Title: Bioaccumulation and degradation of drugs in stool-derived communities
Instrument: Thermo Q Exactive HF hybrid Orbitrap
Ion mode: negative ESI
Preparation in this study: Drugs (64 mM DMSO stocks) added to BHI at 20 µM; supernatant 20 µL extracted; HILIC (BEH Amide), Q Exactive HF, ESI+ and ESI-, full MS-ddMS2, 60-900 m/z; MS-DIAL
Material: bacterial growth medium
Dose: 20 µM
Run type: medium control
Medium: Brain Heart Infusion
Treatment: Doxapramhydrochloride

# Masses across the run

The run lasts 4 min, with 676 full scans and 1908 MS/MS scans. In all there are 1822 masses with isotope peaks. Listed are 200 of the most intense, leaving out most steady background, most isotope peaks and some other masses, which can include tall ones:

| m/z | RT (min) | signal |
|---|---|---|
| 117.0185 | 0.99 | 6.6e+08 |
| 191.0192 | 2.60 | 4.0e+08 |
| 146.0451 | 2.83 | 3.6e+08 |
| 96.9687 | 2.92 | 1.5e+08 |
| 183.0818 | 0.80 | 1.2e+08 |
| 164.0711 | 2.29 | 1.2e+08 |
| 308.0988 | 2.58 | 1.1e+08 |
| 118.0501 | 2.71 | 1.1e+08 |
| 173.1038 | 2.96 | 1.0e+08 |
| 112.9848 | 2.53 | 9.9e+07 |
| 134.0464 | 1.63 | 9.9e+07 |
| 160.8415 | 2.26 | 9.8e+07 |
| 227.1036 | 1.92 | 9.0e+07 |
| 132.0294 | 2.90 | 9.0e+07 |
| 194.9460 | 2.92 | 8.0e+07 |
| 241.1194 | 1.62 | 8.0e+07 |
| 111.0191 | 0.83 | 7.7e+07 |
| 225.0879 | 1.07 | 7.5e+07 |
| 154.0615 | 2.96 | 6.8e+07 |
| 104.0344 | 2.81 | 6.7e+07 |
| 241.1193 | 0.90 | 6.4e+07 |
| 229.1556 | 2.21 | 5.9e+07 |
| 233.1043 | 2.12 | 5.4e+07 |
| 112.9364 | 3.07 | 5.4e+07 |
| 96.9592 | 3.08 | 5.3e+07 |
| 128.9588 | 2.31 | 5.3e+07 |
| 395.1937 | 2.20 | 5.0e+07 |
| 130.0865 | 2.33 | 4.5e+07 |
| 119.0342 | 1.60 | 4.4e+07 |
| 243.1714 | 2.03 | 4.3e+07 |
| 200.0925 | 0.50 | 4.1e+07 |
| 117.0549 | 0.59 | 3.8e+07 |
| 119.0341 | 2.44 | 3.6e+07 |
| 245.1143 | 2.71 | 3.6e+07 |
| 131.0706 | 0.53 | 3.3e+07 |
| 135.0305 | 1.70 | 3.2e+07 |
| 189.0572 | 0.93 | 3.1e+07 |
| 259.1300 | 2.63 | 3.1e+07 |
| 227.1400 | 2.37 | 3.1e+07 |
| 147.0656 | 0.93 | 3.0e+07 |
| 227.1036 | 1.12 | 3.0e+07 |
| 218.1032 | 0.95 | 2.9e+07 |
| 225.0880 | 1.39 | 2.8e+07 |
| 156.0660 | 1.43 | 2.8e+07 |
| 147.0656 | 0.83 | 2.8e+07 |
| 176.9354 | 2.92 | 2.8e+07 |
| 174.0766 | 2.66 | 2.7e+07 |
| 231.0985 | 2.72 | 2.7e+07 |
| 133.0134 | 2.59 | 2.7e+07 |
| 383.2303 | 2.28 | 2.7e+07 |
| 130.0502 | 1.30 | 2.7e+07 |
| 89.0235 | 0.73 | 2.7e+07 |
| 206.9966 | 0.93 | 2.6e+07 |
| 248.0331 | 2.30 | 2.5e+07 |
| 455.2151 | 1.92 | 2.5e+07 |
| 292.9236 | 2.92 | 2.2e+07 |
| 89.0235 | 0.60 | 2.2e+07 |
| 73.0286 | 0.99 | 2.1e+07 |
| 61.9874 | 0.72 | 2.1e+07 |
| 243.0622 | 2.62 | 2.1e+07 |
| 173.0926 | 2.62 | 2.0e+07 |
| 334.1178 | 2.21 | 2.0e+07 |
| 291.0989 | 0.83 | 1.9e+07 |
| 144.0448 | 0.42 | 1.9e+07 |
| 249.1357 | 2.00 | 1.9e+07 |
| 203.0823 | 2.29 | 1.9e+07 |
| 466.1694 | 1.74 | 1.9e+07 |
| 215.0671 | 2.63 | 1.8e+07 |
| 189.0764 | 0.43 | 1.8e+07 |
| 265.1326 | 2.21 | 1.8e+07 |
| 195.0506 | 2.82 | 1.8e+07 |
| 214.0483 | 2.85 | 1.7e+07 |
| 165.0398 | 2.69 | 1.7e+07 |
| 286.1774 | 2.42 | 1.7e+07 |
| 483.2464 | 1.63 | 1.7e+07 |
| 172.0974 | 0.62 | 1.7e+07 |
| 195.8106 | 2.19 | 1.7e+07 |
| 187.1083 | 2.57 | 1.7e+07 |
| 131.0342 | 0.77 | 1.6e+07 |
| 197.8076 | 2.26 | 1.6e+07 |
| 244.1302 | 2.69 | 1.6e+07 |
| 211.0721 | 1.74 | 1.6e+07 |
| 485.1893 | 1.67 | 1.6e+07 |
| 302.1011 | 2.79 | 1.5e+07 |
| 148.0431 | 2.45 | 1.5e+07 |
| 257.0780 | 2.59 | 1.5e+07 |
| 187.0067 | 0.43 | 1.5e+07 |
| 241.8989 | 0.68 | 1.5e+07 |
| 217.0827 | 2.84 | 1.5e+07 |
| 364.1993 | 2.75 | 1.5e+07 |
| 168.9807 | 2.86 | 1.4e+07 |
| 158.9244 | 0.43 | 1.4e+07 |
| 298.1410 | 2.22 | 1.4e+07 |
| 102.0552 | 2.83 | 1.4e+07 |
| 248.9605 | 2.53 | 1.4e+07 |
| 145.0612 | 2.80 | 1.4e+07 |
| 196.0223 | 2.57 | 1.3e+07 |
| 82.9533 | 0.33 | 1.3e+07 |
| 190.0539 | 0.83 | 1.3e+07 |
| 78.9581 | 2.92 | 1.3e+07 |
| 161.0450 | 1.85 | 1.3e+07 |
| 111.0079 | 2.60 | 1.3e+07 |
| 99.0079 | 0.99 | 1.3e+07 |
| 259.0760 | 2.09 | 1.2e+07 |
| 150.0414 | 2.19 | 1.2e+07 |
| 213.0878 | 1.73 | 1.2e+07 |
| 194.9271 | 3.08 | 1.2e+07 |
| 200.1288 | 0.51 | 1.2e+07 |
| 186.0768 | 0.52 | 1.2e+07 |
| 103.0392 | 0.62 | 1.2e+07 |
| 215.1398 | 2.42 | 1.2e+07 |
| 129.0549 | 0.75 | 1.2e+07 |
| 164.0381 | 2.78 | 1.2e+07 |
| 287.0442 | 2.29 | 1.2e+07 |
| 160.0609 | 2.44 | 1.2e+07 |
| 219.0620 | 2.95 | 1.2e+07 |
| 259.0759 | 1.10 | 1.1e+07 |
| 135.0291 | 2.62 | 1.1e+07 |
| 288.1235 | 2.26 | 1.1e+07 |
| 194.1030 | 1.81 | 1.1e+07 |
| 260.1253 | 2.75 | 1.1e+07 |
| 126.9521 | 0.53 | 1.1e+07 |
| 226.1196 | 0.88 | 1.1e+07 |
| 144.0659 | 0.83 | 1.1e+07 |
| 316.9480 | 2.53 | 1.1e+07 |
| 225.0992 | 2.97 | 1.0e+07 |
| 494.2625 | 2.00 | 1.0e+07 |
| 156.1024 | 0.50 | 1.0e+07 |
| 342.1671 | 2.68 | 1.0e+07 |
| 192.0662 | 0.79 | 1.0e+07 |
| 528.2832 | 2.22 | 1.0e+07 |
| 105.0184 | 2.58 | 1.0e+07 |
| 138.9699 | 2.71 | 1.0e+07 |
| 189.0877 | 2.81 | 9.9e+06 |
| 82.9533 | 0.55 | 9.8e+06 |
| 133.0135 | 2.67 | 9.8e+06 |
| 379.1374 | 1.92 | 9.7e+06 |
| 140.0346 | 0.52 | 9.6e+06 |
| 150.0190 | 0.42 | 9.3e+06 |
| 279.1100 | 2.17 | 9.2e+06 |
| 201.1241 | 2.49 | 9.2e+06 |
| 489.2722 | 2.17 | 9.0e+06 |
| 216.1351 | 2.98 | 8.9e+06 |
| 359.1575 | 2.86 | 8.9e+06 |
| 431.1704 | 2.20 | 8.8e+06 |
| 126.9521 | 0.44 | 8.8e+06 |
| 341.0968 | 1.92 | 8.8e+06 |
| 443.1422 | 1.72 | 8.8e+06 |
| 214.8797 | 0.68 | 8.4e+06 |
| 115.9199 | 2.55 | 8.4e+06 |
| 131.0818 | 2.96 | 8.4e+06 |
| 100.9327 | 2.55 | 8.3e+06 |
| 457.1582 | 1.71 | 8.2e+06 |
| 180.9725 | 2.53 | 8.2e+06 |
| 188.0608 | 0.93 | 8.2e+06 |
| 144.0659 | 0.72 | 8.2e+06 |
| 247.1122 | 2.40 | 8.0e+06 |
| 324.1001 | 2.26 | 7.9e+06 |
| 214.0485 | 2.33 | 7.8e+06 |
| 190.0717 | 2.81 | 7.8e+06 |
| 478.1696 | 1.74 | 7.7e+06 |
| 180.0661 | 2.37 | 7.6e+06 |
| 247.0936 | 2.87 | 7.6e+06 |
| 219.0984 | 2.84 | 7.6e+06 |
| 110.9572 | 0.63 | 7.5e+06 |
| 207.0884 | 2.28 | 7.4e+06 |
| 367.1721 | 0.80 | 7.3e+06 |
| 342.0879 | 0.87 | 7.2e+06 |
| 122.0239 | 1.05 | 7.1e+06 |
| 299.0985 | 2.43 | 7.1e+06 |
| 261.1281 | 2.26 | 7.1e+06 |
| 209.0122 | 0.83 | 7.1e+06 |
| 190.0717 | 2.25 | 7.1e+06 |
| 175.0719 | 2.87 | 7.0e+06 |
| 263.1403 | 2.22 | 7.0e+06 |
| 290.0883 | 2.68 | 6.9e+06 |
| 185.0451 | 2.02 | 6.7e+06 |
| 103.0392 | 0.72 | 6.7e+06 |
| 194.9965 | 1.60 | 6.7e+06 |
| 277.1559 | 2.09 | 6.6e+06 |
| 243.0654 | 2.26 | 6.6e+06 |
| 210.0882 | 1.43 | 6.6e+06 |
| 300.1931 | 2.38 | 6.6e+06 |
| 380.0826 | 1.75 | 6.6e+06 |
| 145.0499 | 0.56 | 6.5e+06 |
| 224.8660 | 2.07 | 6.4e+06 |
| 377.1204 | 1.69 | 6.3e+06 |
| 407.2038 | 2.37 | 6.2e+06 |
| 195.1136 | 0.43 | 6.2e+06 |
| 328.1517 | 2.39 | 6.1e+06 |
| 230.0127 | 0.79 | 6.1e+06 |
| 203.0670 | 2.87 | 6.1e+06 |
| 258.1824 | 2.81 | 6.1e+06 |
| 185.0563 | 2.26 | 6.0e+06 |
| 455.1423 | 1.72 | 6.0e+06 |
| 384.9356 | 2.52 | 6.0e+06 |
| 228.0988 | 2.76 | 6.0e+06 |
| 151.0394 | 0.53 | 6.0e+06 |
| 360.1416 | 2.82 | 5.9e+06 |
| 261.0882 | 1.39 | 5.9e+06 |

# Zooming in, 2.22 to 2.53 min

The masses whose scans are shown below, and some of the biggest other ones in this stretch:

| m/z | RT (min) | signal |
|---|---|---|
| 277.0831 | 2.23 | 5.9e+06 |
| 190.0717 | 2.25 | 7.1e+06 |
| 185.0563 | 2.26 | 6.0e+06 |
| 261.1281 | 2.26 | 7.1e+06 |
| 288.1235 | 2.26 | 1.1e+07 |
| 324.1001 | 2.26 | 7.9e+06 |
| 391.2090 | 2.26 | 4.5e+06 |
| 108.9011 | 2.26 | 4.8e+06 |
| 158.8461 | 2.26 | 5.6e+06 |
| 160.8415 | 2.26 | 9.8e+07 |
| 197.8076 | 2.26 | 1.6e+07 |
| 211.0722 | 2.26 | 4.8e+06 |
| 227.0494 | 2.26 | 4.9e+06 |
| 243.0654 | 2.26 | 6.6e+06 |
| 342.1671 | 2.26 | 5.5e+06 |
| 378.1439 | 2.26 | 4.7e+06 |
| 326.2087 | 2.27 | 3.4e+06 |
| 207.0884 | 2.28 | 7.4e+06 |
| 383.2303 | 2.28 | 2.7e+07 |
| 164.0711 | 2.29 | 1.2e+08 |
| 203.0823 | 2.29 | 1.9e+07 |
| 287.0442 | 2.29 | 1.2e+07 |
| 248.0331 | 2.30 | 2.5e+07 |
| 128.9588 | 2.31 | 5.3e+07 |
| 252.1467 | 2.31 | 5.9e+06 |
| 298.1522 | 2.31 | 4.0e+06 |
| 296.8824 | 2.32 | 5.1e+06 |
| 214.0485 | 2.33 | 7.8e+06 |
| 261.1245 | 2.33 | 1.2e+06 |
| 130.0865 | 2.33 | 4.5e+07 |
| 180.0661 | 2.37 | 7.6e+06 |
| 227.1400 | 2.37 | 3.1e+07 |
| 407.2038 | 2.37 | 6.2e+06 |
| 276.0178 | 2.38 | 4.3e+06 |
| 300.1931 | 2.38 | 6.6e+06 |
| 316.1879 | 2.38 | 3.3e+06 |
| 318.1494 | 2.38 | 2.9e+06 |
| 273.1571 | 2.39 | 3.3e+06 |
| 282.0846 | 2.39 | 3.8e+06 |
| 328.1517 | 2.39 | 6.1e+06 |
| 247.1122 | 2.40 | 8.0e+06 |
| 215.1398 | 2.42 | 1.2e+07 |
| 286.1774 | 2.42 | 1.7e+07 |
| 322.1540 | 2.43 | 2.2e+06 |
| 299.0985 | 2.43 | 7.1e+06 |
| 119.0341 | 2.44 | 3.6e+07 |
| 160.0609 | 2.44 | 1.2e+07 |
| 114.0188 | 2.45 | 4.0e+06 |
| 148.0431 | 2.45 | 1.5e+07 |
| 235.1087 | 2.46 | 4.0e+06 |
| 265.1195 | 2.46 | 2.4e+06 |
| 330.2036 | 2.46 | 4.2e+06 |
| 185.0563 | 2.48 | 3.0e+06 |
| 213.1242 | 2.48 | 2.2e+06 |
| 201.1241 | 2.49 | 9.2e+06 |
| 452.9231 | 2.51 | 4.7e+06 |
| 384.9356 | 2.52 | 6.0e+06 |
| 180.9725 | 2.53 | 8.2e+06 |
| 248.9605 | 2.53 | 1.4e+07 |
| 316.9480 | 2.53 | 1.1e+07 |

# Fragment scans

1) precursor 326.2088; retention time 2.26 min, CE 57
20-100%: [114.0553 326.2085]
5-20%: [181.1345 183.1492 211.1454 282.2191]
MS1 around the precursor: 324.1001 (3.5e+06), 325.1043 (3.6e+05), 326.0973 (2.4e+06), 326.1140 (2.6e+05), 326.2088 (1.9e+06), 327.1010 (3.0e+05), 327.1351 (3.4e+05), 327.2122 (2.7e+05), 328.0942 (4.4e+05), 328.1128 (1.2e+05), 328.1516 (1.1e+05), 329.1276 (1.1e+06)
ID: Ion C16H28N3O4-, likely [M-H]- of C16H29N3O4; structure open. Estimated probability 0.99. Likely class: Carboxylic acids and derivatives.
Annotated peaks: 114.0553 C5H8NO2-; 181.1345 C10H17N2O-; 183.1492 C10H19N2O-; 211.1454 C11H19N2O2-; 282.2191 C15H28N3O2- loss of CO2; 326.2085 C16H28N3O4- precursor

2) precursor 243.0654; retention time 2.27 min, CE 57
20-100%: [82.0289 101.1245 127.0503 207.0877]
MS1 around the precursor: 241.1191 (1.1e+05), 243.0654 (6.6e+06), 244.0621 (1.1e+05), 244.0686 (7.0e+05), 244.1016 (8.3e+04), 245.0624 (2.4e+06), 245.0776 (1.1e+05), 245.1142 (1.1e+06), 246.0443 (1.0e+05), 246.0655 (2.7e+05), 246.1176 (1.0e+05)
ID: Ion C9H12ClN4O2-, likely [M+Cl]- of C9H12N4O2; structure open. Estimated probability 0.93. Likely class: Carboxylic acids and derivatives. This ion alone may not settle the call.
Annotated peaks: 82.0289 C4H4NO-; 127.0503 C5H7N2O2-; 207.0877 C9H11N4O2- loss of HCl

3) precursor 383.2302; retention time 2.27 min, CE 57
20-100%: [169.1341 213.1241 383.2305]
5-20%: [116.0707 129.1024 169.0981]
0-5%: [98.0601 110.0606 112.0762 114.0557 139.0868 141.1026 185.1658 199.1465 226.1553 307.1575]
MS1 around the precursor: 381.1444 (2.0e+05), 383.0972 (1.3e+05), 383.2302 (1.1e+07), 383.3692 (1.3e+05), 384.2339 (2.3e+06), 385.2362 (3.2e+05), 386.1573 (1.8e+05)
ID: Composition C18H31N4O5-; not identified further. Estimated probability 0.99. Likely class: Polypeptides.
Annotated peaks: 98.0601 C5H8NO-; 110.0606 C6H8NO-; 112.0762 C6H10NO-; 114.0557 C5H8NO2-; 116.0707 C5H10NO2-; 129.1024 C6H13N2O-; 139.0868 C7H11N2O-; 141.1026 C7H13N2O-; 169.0981 C8H13N2O2-; 169.1341 C9H17N2O-; 185.1658 C10H21N2O-; 199.1465 C15H19-; 213.1241 C10H17N2O3-; 226.1553 C11H20N3O2-; 383.2305 C18H31N4O5- precursor

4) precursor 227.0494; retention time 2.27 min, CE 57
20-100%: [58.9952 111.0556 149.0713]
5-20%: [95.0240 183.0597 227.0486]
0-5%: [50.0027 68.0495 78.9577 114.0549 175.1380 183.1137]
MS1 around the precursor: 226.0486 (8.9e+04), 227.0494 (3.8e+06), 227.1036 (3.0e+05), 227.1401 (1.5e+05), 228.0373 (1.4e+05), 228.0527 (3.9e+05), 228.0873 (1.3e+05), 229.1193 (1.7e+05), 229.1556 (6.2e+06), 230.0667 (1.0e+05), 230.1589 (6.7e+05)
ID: Ion C9H11N2O3S-, likely [M-H]- of C9H12N2O3S; structure open. Estimated probability 0.98.
Annotated peaks: 58.9952 C2H3S-; 95.0240 C4H3N2O-; 111.0556 C5H7N2O-; 149.0713 C8H9N2O- loss of CH2O2S; 183.0597 C8H11N2OS- loss of CO2; 227.0486 C9H11N2O3S- precursor

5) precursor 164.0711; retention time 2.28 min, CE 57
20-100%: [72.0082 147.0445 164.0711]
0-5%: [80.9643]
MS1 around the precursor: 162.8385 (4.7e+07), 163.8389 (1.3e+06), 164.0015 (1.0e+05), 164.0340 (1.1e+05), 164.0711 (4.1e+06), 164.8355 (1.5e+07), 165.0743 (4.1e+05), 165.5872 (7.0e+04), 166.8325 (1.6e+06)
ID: Composition C9H10NO2-; not identified further. Estimated probability 1.00. Likely class: Carboxylic acids and derivatives.
Annotated peaks: 72.0082 C2H2NO2- loss of C7H8; 147.0445 C9H7O2- loss of NH3; 164.0711 C9H10NO2- precursor

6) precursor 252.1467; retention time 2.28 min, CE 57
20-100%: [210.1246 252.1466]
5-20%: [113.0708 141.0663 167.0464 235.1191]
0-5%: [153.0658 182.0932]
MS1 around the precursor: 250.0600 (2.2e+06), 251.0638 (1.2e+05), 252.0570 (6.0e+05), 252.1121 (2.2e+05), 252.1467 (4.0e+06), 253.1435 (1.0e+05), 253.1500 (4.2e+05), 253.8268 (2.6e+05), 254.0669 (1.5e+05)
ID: Tentatively Verpacamide A, NC(N)=NCCCC1NC(=O)C2CCCN2C1=O or a related isomer (C11H19N5O2, [M-H]-). Estimated probability 0.62. Likely class: Carboxylic acids and derivatives.
Annotated peaks: 113.0708 C5H9N2O-; 141.0663 C6H9N2O2-; 210.1246 C10H16N3O2- loss of CH2N2; 235.1191 C11H15N4O2- loss of NH3; 252.1466 C11H18N5O2- precursor

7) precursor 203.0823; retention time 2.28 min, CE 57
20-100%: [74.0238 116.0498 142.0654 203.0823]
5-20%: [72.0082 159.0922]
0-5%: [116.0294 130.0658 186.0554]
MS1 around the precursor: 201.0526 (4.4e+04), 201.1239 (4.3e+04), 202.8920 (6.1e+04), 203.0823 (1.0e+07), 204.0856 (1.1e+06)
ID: Neutral formula C11H12N2O2 ([M-H]-); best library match Tryptophan, SMILES NC(Cc1c[nH]c2ccccc12)C(=O)O. Class: Organoheterocyclic compounds > Indoles and derivatives.
Annotated peaks: 72.0082 C2H2NO2-; 74.0238 C2H4NO2- glycinate; 116.0498 C8H6N- (*c1c[nH]c2ccccc12); 130.0658 C9H8N- (*Cc1c[nH]c2ccccc12); 142.0654 C10H8N- loss of CH3NO2; 159.0922 C10H11N2- loss of CO2; 186.0554 C11H8NO2- loss of NH3; 203.0823 C11H11N2O2- precursor

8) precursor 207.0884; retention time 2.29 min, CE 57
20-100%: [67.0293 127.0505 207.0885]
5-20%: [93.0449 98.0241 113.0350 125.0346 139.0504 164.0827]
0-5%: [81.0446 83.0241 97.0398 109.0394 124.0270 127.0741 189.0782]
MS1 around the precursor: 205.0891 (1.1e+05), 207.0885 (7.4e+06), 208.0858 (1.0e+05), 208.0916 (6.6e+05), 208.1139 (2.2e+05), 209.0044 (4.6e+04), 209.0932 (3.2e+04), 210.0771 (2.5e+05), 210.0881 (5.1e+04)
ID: Appears at about the same time as scan 2, and together they fit one molecule, C9H12N4O2, as [M+Cl]- there and [M-H]- here. That would make the ion C9H11N4O2-.
Annotated peaks: 67.0293 C3H3N2-; 93.0449 C5H5N2-; 98.0241 C4H4NO2-; 113.0350 C4H5N2O2- loss of C5H6N2; 125.0346 C5H5N2O2- loss of C4H6N2; 127.0505 C5H7N2O2- loss of C4H4N2; 139.0504 C6H7N2O2- loss of C3H4N2; 164.0827 C8H10N3O- loss of HNCO; 207.0885 C9H11N4O2- precursor
Possible structures for C9H12N4O2 [M-H]- (probability): 3-(1H-imidazol-5-ylmethyl)-6-methylpiperazine-2,5-dione, CC1NC(=O)C(Cc2cnc[nH]2)NC1=O (in silico), p=15%; not listed, p=85%

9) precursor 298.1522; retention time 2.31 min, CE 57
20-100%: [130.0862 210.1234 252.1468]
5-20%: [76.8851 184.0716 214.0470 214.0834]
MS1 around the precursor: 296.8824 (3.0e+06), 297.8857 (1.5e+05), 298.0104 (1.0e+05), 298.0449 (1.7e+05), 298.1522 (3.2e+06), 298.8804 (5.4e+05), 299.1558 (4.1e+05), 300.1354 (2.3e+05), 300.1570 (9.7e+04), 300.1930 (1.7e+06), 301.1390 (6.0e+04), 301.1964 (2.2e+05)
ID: Comes out with scan 6, and together they fit one molecule, C11H19N5O2, as [M-H]- there and [M+HCOO]- here. That would make the ion C12H20N5O4-.
Annotated peaks: 130.0862 C6H12NO2-; 184.0716 C7H10N3O3-; 210.1234 C10H16N3O2- loss of C2H4N2O2; 214.0834 C8H12N3O4- loss of C4H8N2; 252.1468 C11H18N5O2- loss of CH2O2

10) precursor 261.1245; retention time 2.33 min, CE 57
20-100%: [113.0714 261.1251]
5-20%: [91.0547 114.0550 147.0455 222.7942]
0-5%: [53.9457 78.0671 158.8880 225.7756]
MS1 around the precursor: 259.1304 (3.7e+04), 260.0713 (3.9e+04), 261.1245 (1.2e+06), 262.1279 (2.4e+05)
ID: Composition C14H17N2O3-; not identified further. Estimated probability 0.99. Likely class: Carboxylic acids and derivatives.
Annotated peaks: 91.0547 C7H7-; 113.0714 C5H9N2O-; 114.0550 C5H8NO2-; 147.0455 C9H7O2-; 261.1251 C14H17N2O3- precursor

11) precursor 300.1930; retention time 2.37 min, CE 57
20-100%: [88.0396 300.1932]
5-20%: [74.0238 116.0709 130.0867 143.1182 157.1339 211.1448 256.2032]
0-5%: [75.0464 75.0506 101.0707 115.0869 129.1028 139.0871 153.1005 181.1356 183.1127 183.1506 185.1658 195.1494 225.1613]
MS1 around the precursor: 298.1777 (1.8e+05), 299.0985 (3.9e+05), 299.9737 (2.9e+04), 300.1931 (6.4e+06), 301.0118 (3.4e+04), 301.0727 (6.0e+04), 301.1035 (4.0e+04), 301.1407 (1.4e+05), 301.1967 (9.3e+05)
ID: Ion C14H26N3O4-, likely [M-H]- of C14H27N3O4; structure open. Estimated probability 1.00.
Annotated peaks: 74.0238 C2H4NO2-; 88.0396 C3H6NO2-; 115.0869 C5H11N2O-; 116.0709 C5H10NO2-; 129.1028 C6H13N2O-; 130.0867 C6H12NO2-; 143.1182 C7H15N2O-; 157.1339 C8H17N2O-; 183.1506 C10H19N2O-; 211.1448 C11H19N2O2- loss of C3H7NO2; 225.1613 C12H21N2O2- loss of C2H5NO2; 256.2032 C13H26N3O2- loss of CO2; 300.1932 C14H26N3O4- precursor
Possible structures for C14H27N3O4 [M-H]- (probability): Leu-Val-Ala, CC(C)CC(N)C(=O)NC(C(=O)NC(C)C(=O)O)C(C)C, p=9%; Ile-Val-Ala, CCC(C)C(N)C(=O)NC(C(=O)NC(C)C(=O)O)C(C)C, p=3%; not listed, p=88%

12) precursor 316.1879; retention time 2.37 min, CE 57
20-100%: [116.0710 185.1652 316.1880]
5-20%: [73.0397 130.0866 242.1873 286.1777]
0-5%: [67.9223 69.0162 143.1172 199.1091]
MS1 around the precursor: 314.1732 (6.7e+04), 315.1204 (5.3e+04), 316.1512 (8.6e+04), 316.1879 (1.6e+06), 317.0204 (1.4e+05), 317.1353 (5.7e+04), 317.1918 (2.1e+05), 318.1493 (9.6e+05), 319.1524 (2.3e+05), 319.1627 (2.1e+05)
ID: Ion C14H26N3O5-, likely [M-H]- of C14H27N3O5; structure open. Estimated probability 1.00. Likely class: Carboxylic acids and derivatives.
Annotated peaks: 73.0397 C2H5N2O-; 116.0710 C5H10NO2-; 130.0866 C6H12NO2-; 143.1172 C7H15N2O-; 185.1652 C10H21N2O-; 199.1091 C9H15N2O3-; 286.1777 C13H24N3O4- loss of CH2O; 316.1880 C14H26N3O5- precursor
Possible structures for C14H27N3O5 [M-H]- (probability): Ser-Ile-Val, CCC(C)C(NC(=O)C(N)CO)C(=O)NC(C(=O)O)C(C)C, p=17%; Ser-Leu-Val, CC(C)CC(NC(=O)C(N)CO)C(=O)NC(C(=O)O)C(C)C, p=16%; not listed, p=67%

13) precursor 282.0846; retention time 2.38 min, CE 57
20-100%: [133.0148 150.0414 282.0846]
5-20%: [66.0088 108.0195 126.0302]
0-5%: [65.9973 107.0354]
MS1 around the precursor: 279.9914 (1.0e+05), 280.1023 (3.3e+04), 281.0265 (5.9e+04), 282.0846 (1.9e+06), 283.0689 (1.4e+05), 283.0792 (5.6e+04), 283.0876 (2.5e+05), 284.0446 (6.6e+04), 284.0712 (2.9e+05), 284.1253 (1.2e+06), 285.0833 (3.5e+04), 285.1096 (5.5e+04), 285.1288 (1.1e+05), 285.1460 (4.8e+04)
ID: [M-H]-, C10H13N5O5, C1(O)C(O)C(CO)OC1n1cnc2c(=O)nc(N)[nH]c21, Guanosine [level 2]. Belongs to Nucleosides, nucleotides, and analogues > Purine nucleosides.
Annotated peaks: 108.0195 C4H2N3O-; 126.0302 C4H4N3O2-; 150.0414 C5H4N5O- (*n1cnc2c(=O)nc(N)[nH]c21); 282.0846 C10H12N5O5- precursor

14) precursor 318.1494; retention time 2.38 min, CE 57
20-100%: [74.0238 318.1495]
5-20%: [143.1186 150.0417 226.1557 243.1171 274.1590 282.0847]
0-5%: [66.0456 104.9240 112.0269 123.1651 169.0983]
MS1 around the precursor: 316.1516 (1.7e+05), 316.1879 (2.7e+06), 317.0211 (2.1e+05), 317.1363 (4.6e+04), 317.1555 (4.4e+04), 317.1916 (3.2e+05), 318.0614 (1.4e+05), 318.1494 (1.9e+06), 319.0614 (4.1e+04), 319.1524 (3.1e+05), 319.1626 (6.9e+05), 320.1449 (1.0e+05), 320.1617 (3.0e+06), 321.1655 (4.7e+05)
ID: Composition C13H24N3O4S-; not identified further. Estimated probability 0.99. Likely class: Carboxylic acids and derivatives.
Annotated peaks: 74.0238 C2H4NO2-; 143.1186 C7H15N2O-; 169.0983 C8H13N2O2-; 226.1557 C11H20N3O2- loss of C2H4O2S; 243.1171 C11H19N2O2S- loss of C2H5NO2; 274.1590 C12H24N3O2S- loss of CO2; 318.1495 C13H24N3O4S- precursor

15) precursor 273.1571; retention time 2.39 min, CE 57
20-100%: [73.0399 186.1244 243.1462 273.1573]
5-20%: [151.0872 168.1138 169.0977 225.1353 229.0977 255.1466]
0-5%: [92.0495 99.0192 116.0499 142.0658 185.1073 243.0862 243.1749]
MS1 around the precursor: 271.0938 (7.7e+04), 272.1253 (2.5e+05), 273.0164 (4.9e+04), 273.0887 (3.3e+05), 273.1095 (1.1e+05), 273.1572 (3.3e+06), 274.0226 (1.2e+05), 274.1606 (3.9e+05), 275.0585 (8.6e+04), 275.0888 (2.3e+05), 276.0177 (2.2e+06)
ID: Ion C11H21N4O4-, likely [M-H]- of C11H22N4O4; structure open. Estimated probability 0.97. Likely class: Carboxylic acids and derivatives.
Annotated peaks: 73.0399 C2H5N2O-; 151.0872 C8H11N2O-; 168.1138 C8H14N3O-; 169.0977 C8H13N2O2-; 186.1244 C8H16N3O2- loss of C3H5NO2; 225.1353 C10H17N4O2- loss of CH4O2; 243.1462 C10H19N4O3- loss of CH2O; 255.1466 C11H19N4O3- loss of H2O; 273.1573 C11H21N4O4- precursor
Possible structures for C11H22N4O4 [M-H]- (probability): CC(C)CC(NC(=O)C(N)CO)C(=O)NCC(N)=O, p=23%; CCC(C)C(NC(=O)C(N)CO)C(=O)NCC(N)=O (in silico), p=3%; not listed, p=74%

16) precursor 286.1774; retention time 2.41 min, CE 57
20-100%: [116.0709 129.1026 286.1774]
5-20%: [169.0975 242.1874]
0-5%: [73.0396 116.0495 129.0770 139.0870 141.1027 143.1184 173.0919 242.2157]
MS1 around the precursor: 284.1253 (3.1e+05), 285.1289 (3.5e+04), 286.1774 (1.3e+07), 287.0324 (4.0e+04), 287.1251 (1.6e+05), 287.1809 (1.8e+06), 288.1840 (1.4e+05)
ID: Composition C13H24N3O4-; not identified further. Estimated probability 1.00. Likely class: Polypeptides. Possibly formed in the source.
Annotated peaks: 116.0709 C5H10NO2-; 129.1026 C6H13N2O-; 139.0870 C7H11N2O-; 141.1027 C7H13N2O-; 143.1184 C7H15N2O-; 169.0975 C8H13N2O2-; 242.1874 C12H24N3O2- loss of CO2; 286.1774 C13H24N3O4- precursor

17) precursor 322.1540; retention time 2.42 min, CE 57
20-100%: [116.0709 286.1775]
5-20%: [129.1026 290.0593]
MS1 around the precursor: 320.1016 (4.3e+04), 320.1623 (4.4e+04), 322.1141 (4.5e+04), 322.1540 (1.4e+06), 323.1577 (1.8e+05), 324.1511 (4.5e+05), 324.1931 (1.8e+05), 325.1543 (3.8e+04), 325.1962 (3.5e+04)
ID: Ion C13H25ClN3O4-, likely [M+Cl]- of C13H25N3O4; structure open. Estimated probability 0.99.
Annotated peaks: 116.0709 C5H10NO2-; 129.1026 C6H13N2O-; 286.1775 C13H24N3O4- loss of HCl
Possible structures for C13H25N3O4 [M+Cl]- (probability): Ile-Gly-Val, CCC(C)C(N)C(=O)NCC(=O)NC(C(=O)O)C(C)C, p=11%; Leu-Gly-Val, CC(C)CC(N)C(=O)NCC(=O)NC(C(=O)O)C(C)C, p=10%; not listed, p=79%

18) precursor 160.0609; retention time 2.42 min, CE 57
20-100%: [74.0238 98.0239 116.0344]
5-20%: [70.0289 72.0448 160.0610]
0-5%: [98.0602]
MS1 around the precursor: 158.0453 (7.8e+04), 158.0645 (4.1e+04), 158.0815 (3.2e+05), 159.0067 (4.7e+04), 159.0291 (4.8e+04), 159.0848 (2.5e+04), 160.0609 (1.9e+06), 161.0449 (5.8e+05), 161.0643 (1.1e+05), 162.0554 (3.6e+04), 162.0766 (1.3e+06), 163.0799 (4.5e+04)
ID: Level 2: C6H11NO4 | [M-H]- | CC(=O)NC(C(=O)O)C(C)O.
Annotated peaks: 70.0289 C3H4NO- loss of C3H6O3; 72.0448 C3H6NO- loss of C3H4O3; 74.0238 C2H4NO2- glycinate; 98.0239 C4H4NO2- loss of C2H6O2; 116.0344 C4H6NO3- loss of C2H4O; 160.0610 C6H10NO4- precursor

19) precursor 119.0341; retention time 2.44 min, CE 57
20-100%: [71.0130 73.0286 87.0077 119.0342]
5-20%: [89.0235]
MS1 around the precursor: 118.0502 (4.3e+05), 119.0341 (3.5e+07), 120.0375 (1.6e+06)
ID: Composition C4H7O4-; not identified further. Estimated probability 0.92.
Annotated peaks: 71.0130 C3H3O2- loss of CH4O2; 73.0286 C3H5O2- loss of CH2O2; 87.0077 C3H3O3- loss of CH4O; 89.0235 C3H5O3- loss of CH2O; 119.0342 C4H7O4- precursor

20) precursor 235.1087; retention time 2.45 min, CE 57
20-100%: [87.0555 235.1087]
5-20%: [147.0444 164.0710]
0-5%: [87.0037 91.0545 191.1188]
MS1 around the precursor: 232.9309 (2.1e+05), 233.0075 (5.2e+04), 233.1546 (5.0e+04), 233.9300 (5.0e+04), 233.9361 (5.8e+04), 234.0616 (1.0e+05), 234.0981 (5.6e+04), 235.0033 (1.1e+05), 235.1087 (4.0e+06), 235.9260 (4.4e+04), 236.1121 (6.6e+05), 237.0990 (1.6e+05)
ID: Neutral formula C12H16N2O3 ([M-H]-); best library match Ala-phe, SMILES O=C(NC(Cc1ccccc1)C(=O)O)C(C)N. Class: Organic acids and derivatives > Carboxylic acids and derivatives.
Annotated peaks: 87.0555 C3H7N2O-; 91.0545 C7H7- (*Cc1ccccc1); 147.0444 C9H7O2- (*C(Cc1ccccc1)C(=O)O); 164.0710 C9H10NO2- (*NC(Cc1ccccc1)C(=O)O); 191.1188 C11H15N2O- loss of CO2; 235.1087 C12H15N2O3- precursor

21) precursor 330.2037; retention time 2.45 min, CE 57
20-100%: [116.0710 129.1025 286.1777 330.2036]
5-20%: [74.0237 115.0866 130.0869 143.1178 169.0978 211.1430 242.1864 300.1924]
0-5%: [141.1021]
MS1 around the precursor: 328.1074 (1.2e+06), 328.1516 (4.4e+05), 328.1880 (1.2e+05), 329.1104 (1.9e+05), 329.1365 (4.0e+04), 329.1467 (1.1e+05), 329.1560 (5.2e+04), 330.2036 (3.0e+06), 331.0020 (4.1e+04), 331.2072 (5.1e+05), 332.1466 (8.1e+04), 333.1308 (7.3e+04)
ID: Ion C15H28N3O5-, likely [M-H]- of C15H29N3O5; structure open. Estimated probability 0.99.
Annotated peaks: 74.0237 C2H4NO2-; 115.0866 C5H11N2O-; 116.0710 C5H10NO2-; 129.1025 C6H13N2O-; 130.0869 C6H12NO2-; 141.1021 C7H13N2O-; 143.1178 C7H15N2O-; 169.0978 C8H13N2O2-; 211.1430 C11H19N2O2-; 242.1864 C12H24N3O2- loss of C3H4O3; 286.1777 C13H24N3O4- loss of C2H4O; 300.1924 C14H26N3O4- loss of CH2O; 330.2036 C15H28N3O5- precursor
Possible structures for C15H29N3O5 [M-H]- (probability): Leu-Thr-Val, CC(C)CC(N)C(=O)NC(C(=O)NC(C(=O)O)C(C)C)C(C)O, p=15%; Ile-Thr-Val, CCC(C)C(N)C(=O)NC(C(=O)NC(C(=O)O)C(C)C)C(C)O, p=11%; not listed, p=74%

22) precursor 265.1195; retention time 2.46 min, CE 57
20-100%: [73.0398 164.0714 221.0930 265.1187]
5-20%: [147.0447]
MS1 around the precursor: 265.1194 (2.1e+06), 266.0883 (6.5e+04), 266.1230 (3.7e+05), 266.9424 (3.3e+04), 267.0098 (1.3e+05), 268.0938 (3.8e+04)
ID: [M-H]- of C13H18N2O4: H-Thr-Phe-OH, CC(O)C(N)C(=O)NC(Cc1ccccc1)C(=O)O, or an isomer much like it. Estimated probability 0.95. Likely class: Carboxylic acids and derivatives.
Annotated peaks: 73.0398 C2H5N2O-; 147.0447 C9H7O2-; 164.0714 C9H10NO2-; 221.0930 C11H13N2O3- loss of C2H4O; 265.1187 C13H17N2O4- precursor

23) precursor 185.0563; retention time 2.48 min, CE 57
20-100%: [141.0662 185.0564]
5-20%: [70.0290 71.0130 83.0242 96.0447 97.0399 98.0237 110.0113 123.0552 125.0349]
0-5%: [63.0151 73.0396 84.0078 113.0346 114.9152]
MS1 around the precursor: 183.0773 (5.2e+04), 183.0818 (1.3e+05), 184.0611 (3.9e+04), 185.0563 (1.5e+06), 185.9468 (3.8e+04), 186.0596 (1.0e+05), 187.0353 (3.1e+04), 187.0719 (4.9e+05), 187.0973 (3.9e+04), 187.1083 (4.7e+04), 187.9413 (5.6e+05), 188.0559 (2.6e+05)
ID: Composition C7H9N2O4-; not identified further. Estimated probability 1.00. Likely class: Carboxylic acids and derivatives.
Annotated peaks: 70.0290 C3H4NO-; 71.0130 C3H3O2-; 83.0242 C3H3N2O-; 96.0447 C5H6NO- loss of C2H3NO3; 97.0399 C4H5N2O- loss of C3H4O3; 98.0237 C4H4NO2- loss of C3H5NO2; 113.0346 C4H5N2O2- loss of C3H4O2; 123.0552 C6H7N2O- loss of CH2O3; 125.0349 C5H5N2O2- loss of C2H4O2; 141.0662 C6H9N2O2- loss of CO2; 185.0564 C7H9N2O4- precursor

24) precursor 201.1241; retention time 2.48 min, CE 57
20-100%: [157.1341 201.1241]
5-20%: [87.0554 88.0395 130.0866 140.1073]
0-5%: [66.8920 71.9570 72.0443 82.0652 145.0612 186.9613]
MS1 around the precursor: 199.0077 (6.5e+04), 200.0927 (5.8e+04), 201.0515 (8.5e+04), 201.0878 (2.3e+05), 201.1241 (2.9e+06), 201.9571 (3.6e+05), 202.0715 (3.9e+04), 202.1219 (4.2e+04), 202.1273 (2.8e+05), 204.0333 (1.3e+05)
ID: Formula C9H18N2O3, ion [M-H]-. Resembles Ala-Leu (CC(C)CC(NC(=O)C(C)N)C(=O)O) but not peak for peak; possibly an isomer. Ambiguous: Ala-Ile (CCC(C)C(NC(=O)C(C)N)C(=O)O) fits too. Belongs to Organic acids and derivatives / Carboxylic acids and derivatives.
Annotated peaks: 82.0652 C5H8N-; 87.0554 C3H7N2O-; 130.0866 C6H12NO2- loss of C3H5NO; 140.1073 C8H14NO- loss of CH3NO2; 157.1341 C8H17N2O- loss of CO2; 201.1241 C9H17N2O3- precursor

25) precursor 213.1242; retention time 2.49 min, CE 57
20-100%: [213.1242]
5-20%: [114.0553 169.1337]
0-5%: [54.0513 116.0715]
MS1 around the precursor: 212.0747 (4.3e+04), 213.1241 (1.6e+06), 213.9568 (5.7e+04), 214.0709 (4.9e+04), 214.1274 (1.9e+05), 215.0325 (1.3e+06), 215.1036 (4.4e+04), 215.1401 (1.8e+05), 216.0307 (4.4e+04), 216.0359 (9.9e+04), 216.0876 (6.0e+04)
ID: Ion C10H17N2O3-, likely [M-H]- of C10H18N2O3; structure open. Estimated probability 0.99. Likely class: Carboxylic acids and derivatives.
Annotated peaks: 114.0553 C5H8NO2- loss of C5H9NO; 116.0715 C5H10NO2- loss of C5H7NO; 169.1337 C9H17N2O- loss of CO2; 213.1242 C10H17N2O3- precursor
Possible structures for C10H18N2O3 [M-H]- (probability): Valylproline, CC(C)C(N)C(=O)N1CCCC1C(=O)O, p=13%; H-Pro-Val-OH, CC(C)C(NC(=O)C1CCCN1)C(=O)O, p=9%; not listed, p=78%

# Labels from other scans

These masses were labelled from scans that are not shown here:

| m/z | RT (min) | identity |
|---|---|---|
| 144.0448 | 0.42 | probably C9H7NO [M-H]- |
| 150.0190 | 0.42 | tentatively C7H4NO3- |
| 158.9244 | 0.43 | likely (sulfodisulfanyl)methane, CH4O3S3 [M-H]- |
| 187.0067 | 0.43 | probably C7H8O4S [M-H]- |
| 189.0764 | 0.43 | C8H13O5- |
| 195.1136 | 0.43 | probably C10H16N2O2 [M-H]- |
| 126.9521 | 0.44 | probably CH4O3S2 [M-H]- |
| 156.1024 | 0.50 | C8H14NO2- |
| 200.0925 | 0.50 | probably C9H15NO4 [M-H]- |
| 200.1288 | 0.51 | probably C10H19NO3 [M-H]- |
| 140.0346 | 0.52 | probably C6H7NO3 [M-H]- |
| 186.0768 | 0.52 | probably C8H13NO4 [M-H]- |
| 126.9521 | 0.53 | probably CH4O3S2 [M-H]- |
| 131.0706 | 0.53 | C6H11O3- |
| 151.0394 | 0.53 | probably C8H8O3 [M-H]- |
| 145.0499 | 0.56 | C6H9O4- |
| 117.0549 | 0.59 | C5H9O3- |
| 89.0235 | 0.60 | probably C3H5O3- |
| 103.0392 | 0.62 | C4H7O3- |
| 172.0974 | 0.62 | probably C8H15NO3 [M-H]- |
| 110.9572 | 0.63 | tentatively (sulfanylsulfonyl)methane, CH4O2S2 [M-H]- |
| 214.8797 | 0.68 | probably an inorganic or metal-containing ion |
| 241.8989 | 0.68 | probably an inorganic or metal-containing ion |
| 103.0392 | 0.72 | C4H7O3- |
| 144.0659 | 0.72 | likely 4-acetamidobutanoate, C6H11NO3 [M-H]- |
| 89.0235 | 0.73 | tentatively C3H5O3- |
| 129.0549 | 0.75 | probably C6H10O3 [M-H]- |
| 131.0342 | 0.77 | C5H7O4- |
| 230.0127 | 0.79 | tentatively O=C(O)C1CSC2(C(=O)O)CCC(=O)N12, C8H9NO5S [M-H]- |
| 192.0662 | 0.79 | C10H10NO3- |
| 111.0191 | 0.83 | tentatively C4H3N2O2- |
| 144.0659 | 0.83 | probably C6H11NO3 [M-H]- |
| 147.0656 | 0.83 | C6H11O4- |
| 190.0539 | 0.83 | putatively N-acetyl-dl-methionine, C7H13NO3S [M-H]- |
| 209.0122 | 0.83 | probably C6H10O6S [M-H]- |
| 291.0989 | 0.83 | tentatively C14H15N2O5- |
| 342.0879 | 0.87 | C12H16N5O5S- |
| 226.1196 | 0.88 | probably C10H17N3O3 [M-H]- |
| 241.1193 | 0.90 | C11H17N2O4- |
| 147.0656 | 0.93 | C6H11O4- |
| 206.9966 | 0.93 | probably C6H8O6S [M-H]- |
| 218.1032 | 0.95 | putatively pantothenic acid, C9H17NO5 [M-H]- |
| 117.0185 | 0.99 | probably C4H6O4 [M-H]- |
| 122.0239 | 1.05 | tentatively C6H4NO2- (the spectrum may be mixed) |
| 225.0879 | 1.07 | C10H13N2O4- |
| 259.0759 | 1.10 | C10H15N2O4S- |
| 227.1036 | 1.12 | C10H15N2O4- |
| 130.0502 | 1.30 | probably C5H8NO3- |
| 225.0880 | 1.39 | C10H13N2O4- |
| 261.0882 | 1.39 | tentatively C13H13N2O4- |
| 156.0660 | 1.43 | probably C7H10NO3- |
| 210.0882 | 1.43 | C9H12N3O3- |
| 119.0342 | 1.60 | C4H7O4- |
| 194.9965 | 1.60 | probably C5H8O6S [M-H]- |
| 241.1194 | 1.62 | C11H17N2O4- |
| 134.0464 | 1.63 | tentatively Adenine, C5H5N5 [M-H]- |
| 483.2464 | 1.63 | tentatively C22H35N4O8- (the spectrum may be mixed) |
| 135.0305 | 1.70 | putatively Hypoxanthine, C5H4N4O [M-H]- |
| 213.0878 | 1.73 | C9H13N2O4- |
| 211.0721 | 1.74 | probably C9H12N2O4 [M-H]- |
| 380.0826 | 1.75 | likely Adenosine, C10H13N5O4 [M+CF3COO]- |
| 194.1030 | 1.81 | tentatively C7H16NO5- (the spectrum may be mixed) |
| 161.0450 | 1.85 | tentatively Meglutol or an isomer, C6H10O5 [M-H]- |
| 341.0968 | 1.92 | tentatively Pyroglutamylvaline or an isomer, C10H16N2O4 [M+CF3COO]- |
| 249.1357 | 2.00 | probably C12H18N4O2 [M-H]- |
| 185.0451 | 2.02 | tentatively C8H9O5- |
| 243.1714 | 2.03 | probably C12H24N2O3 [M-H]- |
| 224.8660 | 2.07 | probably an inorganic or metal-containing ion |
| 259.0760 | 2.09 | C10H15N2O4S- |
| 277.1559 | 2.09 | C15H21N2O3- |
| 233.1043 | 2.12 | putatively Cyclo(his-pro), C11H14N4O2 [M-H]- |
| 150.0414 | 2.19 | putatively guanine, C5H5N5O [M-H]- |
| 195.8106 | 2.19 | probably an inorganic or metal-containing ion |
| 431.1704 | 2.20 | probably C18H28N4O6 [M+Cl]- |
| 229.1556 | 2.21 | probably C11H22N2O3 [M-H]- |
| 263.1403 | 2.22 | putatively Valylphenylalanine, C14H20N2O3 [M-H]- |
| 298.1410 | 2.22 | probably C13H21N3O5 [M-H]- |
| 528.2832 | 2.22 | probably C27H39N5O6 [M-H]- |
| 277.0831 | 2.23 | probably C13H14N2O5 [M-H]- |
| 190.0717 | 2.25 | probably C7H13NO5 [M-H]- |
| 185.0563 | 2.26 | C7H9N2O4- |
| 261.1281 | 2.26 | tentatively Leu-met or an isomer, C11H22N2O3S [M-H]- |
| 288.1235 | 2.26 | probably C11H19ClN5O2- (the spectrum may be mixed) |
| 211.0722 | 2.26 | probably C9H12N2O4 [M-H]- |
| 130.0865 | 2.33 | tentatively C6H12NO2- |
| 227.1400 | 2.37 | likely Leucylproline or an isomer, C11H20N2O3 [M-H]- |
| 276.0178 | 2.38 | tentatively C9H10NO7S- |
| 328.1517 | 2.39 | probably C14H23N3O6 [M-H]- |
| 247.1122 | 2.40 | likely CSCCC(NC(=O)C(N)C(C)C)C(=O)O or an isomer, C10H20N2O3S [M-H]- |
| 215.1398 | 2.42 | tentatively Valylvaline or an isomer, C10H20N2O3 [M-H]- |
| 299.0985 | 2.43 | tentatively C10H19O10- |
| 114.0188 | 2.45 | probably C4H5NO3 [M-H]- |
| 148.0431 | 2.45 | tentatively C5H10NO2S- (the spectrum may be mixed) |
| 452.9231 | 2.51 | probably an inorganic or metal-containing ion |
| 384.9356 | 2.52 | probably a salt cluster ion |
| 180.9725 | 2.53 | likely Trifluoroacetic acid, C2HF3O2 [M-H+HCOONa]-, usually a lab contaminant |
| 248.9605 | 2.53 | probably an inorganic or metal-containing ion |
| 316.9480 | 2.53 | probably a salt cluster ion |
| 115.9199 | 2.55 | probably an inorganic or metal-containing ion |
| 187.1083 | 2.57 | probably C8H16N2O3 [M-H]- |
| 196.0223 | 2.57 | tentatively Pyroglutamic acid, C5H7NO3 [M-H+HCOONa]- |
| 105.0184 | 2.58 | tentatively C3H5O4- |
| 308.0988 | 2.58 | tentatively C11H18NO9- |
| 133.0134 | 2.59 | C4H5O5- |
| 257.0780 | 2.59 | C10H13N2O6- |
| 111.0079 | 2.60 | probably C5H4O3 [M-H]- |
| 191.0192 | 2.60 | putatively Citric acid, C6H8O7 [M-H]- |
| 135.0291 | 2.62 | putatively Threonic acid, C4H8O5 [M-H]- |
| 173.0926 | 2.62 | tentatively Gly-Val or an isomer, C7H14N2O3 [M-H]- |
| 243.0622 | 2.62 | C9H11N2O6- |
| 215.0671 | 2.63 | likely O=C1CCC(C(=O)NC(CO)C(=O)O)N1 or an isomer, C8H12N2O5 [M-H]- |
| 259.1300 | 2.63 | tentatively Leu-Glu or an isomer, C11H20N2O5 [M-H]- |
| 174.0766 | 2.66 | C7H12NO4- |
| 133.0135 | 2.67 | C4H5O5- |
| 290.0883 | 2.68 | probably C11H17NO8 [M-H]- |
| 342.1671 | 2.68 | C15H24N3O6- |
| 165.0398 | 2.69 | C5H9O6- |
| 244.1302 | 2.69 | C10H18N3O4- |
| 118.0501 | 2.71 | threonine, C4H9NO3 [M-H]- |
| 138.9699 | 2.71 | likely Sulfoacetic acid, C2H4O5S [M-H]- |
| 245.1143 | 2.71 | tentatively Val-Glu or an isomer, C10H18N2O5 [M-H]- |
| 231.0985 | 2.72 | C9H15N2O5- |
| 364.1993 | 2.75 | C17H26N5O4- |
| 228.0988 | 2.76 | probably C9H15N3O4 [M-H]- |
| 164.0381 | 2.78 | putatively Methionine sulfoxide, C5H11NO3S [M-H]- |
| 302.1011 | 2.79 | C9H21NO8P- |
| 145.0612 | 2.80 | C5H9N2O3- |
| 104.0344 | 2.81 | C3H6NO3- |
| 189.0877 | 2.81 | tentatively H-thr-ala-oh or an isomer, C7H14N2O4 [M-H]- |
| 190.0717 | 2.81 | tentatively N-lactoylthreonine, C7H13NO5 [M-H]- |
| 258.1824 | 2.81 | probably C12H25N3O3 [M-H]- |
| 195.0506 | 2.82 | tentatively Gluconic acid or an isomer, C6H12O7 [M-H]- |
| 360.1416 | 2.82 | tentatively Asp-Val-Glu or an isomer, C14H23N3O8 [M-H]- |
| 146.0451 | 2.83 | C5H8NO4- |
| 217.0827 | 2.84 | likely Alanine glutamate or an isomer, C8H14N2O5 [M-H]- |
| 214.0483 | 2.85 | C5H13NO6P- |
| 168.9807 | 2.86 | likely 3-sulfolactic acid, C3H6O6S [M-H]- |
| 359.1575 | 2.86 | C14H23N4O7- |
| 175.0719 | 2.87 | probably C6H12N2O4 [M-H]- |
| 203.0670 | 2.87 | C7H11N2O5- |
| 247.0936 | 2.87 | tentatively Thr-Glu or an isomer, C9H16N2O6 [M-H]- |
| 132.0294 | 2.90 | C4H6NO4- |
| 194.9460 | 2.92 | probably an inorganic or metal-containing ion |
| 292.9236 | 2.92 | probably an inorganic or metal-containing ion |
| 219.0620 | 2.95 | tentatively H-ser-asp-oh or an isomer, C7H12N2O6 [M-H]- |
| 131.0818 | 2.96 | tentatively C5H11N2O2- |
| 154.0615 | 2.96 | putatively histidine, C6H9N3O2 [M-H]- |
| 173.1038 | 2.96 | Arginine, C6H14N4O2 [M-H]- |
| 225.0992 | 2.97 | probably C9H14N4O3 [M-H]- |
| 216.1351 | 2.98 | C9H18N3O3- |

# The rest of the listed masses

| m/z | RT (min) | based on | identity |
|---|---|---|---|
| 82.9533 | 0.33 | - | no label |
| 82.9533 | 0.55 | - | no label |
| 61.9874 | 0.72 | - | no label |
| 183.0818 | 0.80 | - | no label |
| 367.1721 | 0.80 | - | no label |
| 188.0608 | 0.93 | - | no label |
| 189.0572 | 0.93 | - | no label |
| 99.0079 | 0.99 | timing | probably [M-H-H2O]- of the molecule that gives 117.0185 (C4H6O4) |
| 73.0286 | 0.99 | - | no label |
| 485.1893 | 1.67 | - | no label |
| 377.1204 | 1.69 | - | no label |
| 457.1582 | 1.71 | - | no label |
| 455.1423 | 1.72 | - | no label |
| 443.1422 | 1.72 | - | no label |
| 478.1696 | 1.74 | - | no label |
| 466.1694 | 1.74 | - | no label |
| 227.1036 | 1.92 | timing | probably [M-H]- of the molecule that gives 341.0968 (tentatively Pyroglutamylvaline or an isomer) |
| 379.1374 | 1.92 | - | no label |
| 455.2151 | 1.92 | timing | probably [2M-H]- of the molecule that gives 341.0968 (tentatively Pyroglutamylvaline or an isomer) |
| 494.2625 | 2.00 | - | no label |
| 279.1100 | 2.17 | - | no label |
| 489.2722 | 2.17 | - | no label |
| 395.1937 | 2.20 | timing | probably [M-H]- of the molecule that gives 431.1704 (C18H28N4O6) |
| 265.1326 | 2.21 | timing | probably [M+Cl]- of the molecule that gives 229.1556 (C11H22N2O3) |
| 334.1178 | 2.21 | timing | probably [M+Cl]- of the molecule that gives 298.1410 (C13H21N3O5) |
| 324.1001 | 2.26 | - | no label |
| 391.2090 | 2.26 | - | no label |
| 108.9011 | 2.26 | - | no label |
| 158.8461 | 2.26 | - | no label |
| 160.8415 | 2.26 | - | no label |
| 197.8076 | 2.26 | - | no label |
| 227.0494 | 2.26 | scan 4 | probably C9H12N2O3S [M-H]- |
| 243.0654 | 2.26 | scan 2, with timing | probably [M+Cl]- of the molecule that gives 207.0884 (C9H12N4O2) |
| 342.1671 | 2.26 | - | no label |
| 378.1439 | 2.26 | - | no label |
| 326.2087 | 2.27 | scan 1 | probably C16H29N3O4 [M-H]- |
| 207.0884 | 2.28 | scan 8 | probably C9H12N4O2 [M-H]- |
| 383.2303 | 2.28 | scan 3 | C18H31N4O5- |
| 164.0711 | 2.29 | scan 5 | C9H10NO2- |
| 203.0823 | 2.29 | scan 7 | putatively Tryptophan, C11H12N2O2 [M-H]- |
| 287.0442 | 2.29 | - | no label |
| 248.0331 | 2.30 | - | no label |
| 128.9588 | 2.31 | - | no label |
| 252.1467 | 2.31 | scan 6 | tentatively Verpacamide A or an isomer, C11H19N5O2 [M-H]- |
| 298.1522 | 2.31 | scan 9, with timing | probably [M+HCOO]- of the molecule that gives 252.1467 (tentatively Verpacamide A or an isomer) |
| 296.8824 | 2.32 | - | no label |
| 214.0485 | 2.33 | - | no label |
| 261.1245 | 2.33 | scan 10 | C14H17N2O3- |
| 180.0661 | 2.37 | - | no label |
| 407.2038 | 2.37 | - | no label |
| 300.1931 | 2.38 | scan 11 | probably C14H27N3O4 [M-H]- |
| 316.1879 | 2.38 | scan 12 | probably C14H27N3O5 [M-H]- |
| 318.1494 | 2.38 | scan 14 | C13H24N3O4S- |
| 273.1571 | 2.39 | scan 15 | probably C11H22N4O4 [M-H]- |
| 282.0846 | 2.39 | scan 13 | putatively Guanosine, C10H13N5O5 [M-H]- |
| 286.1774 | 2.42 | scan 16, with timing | probably [M-H]- of the molecule that gives 322.1540 (C13H25N3O4) |
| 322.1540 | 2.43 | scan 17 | probably C13H25N3O4 [M+Cl]- |
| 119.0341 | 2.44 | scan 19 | C4H7O4- |
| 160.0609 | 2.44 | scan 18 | putatively CC(=O)NC(C(=O)O)C(C)O, C6H11NO4 [M-H]- |
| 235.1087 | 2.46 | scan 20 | putatively Ala-phe, C12H16N2O3 [M-H]- |
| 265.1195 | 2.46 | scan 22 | H-Thr-Phe-OH or an isomer, C13H18N2O4 [M-H]- |
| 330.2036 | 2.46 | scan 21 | probably C15H29N3O5 [M-H]- |
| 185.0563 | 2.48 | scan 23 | C7H9N2O4- |
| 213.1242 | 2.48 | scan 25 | probably C10H18N2O3 [M-H]- |
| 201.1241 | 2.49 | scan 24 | tentatively Ala-Leu or an isomer, C9H18N2O3 [M-H]- |
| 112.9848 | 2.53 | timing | probably [M-H]- of the molecule that gives 180.9725 (likely Trifluoroacetic acid), usually a lab contaminant |
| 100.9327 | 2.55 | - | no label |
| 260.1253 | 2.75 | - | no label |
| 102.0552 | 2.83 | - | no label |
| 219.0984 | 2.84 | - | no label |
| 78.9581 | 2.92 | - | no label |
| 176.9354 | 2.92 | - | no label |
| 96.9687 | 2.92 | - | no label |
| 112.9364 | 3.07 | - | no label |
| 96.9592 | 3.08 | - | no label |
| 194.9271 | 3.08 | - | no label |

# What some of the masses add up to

- At 0.99 min, 2 masses probably come from one molecule, C4H6O4: 117.0185 [M-H]- and 99.0079 [M-H-H2O]-.
- At 1.92 min, 3 masses probably come from one molecule, tentatively Pyroglutamylvaline or an isomer (C10H16N2O4): 341.0968 [M+CF3COO]-, 227.1036 [M-H]- and 455.2151 [2M-H]-.
- At 2.20 min, 2 masses probably come from one molecule, C18H28N4O6: 431.1704 [M+Cl]- and 395.1937 [M-H]-.
- At 2.21 min, 2 masses probably come from one molecule, C11H22N2O3: 229.1556 [M-H]- and 265.1326 [M+Cl]-.
- At 2.22 min, 2 masses probably come from one molecule, C13H21N3O5: 298.1410 [M-H]- and 334.1178 [M+Cl]-.
- At 2.28 min, 2 masses probably come from one molecule, C9H12N4O2: 207.0884 [M-H]- and 243.0654 [M+Cl]-.
- At 2.31 min, 2 masses probably come from one molecule, tentatively Verpacamide A or an isomer (C11H19N5O2): 252.1467 [M-H]- and 298.1522 [M+HCOO]-.
- At 2.43 min, 2 masses probably come from one molecule, C13H25N3O4: 322.1540 [M+Cl]- and 286.1774 [M-H]-.
- At 2.53 min, 2 masses probably come from one molecule, likely Trifluoroacetic acid (C2HF3O2), usually a lab contaminant: 180.9725 [M-H+HCOONa]- and 112.9848 [M-H]-.